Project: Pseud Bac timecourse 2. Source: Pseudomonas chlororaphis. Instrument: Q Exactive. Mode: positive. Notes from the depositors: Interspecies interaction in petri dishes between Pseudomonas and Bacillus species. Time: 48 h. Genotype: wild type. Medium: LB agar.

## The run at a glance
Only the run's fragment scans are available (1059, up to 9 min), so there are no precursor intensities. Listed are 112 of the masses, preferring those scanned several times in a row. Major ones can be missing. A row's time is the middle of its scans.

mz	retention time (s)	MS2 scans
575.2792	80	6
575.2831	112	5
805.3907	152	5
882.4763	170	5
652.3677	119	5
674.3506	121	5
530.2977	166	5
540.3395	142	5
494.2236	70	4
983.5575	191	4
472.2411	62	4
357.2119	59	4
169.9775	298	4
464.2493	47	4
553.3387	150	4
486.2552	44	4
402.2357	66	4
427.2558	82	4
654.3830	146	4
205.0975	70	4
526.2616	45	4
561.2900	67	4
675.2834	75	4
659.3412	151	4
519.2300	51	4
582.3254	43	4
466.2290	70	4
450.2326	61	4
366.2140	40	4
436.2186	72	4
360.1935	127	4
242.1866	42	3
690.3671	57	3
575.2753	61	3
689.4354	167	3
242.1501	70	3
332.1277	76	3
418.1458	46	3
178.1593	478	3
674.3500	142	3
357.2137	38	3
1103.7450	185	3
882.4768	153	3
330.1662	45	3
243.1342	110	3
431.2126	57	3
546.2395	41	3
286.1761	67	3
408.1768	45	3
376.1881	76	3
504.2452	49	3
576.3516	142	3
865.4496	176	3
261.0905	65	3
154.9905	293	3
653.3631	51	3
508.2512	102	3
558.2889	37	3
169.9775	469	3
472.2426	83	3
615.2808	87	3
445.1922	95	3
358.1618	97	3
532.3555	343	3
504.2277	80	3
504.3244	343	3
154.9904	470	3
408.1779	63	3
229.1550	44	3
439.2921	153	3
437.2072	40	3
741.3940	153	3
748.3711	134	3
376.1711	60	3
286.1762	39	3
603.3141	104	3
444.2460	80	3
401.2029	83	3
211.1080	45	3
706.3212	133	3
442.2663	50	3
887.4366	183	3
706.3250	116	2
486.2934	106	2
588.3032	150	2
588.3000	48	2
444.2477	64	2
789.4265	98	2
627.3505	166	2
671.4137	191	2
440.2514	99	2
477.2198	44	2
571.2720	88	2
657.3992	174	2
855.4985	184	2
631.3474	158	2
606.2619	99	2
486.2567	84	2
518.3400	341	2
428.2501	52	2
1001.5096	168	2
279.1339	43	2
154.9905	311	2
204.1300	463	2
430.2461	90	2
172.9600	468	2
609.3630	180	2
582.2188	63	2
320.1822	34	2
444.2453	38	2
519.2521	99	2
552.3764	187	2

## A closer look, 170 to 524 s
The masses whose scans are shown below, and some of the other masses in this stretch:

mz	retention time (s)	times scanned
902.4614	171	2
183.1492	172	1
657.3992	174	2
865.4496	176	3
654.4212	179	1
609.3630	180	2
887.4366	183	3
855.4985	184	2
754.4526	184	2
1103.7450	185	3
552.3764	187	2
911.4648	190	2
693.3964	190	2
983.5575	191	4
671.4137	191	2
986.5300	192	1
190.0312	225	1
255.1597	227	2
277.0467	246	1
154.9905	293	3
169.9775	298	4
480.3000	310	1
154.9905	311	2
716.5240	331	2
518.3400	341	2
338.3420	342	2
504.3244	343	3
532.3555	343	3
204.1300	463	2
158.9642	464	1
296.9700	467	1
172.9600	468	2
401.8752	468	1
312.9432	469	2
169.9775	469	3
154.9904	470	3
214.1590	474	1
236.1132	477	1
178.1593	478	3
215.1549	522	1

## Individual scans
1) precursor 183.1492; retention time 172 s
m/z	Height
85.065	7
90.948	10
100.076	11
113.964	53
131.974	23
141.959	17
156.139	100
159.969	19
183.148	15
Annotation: Neutral losses: HCN to 156.139. Composition C10H19N2O+; not identified further. This scan alone may not settle the call.

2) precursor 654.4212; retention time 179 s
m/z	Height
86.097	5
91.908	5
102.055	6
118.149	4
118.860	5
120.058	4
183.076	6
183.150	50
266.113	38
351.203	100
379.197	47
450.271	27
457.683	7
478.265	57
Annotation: Small ions: 102.055 C4H8NO2+, 86.097 C5H12N+.

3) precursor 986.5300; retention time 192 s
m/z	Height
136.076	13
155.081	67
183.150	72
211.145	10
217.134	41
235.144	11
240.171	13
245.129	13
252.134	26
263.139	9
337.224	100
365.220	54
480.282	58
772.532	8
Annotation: [M+H]+ of C51H71N9O11; a weak lead is CCC(C)C(NC(=O)C1CCCN1C(=O)CNC(=O)C1CCCN1C(=O)C(Cc1ccccc1)NC(=O)C1CCCN1C(=O)C(Cc1ccc(O)cc1)NC(=O)C(N)C(C)C)C(=O)N1CCCC1C(=O)O or something close to it. Class: Carboxylic acids and derivatives.

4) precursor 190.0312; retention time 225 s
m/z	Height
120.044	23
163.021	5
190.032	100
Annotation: Neutral losses: HCN to 163.021. Tentative composition C10H8NOS+. Another ion of the same compound would help confirm this.

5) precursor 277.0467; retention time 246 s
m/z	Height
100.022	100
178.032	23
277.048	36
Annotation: Tentative composition C13H13N2OS2+.
Chance of each structure for C13H12N2OS2 [M+H]+:
  C=CCN1C(=O)C(=Cc2cccc(C)n2)SC1=S 0.12
  2-(4-carbamothioylphenyl)-N-thiophen-3-ylacetamide, NC(=S)c1ccc(CC(=O)Nc2ccsc2)cc1 0.03
  other 0.85

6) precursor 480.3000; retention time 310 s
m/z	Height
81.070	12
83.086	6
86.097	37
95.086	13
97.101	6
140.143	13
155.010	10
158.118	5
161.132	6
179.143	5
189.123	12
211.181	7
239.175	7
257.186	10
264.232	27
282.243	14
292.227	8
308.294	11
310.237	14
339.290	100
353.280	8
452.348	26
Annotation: Small ions: 161.132 C12H17+, 140.143 C9H18N+, 95.086 C7H11+, 86.097 C5H12N+, 81.070 C6H9+.

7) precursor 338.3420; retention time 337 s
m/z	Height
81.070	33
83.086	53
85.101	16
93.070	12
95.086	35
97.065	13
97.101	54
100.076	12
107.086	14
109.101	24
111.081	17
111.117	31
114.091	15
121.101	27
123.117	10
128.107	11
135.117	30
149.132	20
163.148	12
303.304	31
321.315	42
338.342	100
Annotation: Neutral losses: NH3 to 321.315, H2O + NH3 to 303.304. Likely formula C22H43NO ([M+H]+, ion C22H44NO+). Class: Fatty Acyls.

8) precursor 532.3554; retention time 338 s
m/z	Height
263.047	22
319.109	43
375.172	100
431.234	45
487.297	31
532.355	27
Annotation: Neutral losses: C2H7N to 487.297. Tentative formulas, best first: C31H51NO4P+, score 0.42.

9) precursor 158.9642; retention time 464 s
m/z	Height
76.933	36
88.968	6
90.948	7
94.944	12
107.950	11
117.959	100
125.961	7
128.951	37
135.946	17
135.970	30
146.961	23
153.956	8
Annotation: Reads as salt cluster ion.

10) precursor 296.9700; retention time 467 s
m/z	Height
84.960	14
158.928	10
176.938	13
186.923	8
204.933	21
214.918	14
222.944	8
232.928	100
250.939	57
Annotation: Reads as inorganic or metal-containing ion.

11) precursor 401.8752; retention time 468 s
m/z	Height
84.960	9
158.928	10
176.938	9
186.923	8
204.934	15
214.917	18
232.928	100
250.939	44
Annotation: Reads as inorganic or metal-containing ion.

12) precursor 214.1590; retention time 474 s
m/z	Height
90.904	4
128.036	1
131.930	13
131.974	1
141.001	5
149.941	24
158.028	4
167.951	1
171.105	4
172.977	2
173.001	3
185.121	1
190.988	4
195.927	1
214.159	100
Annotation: Reads as inorganic or metal-containing ion.

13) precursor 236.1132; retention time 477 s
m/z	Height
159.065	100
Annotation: [M+NH4]+ of C9H14O6; a weak lead is triacetin, CC(=O)OCC(COC(C)=O)OC(C)=O or something close to it. This scan alone may not settle the call.
Chance of each structure for C9H14O6 [M+NH4]+:
  triacetin, CC(=O)OCC(COC(C)=O)OC(C)=O 0.43
  other 0.57

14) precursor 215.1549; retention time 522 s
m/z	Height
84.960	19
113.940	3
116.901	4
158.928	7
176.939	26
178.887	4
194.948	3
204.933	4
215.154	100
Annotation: Reads as inorganic or metal-containing ion.

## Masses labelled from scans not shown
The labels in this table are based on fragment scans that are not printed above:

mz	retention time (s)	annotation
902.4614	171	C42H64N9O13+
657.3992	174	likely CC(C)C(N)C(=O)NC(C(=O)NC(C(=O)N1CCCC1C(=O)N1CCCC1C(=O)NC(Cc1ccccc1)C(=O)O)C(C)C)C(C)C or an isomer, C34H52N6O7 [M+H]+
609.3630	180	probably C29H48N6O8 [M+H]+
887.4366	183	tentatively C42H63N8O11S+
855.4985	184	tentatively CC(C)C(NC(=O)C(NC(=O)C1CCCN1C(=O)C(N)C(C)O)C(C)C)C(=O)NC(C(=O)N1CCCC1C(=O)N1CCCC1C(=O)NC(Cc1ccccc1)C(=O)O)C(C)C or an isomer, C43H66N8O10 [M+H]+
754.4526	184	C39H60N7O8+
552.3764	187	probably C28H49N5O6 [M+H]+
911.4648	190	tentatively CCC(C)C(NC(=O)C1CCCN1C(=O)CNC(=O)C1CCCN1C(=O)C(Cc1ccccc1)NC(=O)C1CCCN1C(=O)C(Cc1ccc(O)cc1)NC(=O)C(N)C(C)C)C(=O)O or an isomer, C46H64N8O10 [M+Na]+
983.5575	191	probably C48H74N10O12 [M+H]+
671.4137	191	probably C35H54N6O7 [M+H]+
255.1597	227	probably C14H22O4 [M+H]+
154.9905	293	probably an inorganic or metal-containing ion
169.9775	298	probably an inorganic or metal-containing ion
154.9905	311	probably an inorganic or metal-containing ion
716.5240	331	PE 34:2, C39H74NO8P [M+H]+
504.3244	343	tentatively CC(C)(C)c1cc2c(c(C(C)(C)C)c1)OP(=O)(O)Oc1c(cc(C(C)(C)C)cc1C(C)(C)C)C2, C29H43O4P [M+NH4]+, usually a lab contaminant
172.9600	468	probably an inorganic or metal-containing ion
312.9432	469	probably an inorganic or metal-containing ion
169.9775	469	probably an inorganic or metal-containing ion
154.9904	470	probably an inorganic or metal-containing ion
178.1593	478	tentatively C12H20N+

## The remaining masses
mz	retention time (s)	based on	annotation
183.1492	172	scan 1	probably C10H19N2O+
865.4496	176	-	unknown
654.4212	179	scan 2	unknown
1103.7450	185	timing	probably [2M+H]+ of the molecule that gives 552.3764 (C28H49N5O6)
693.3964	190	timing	probably [M+Na]+ of the molecule that gives 671.4137 (C35H54N6O7)
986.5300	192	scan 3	tentatively CCC(C)C(NC(=O)C1CCCN1C(=O)CNC(=O)C1CCCN1C(=O)C(Cc1ccccc1)NC(=O)C1CCCN1C(=O)C(Cc1ccc(O)cc1)NC(=O)C(N)C(C)C)C(=O)N1CCCC1C(=O)O or an isomer, C51H71N9O11 [M+H]+
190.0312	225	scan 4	tentatively C10H8NOS+
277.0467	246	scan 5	tentatively C13H13N2OS2+
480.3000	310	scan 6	unknown
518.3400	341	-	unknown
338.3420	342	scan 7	probably C22H43NO [M+H]+
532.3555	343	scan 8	unknown
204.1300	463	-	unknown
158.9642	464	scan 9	probably a salt cluster ion
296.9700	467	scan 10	probably an inorganic or metal-containing ion
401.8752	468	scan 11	probably an inorganic or metal-containing ion
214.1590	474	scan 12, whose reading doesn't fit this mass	unknown
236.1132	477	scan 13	tentatively triacetin or an isomer, C9H14O6 [M+NH4]+
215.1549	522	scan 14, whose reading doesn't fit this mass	unknown

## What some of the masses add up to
- At 187 s, 2 masses probably come from one molecule, C28H49N5O6: 552.3764 [M+H]+ and 1103.7450 [2M+H]+.
- At 191 s, 2 masses probably come from one molecule, C35H54N6O7: 671.4137 [M+H]+ and 693.3964 [M+Na]+.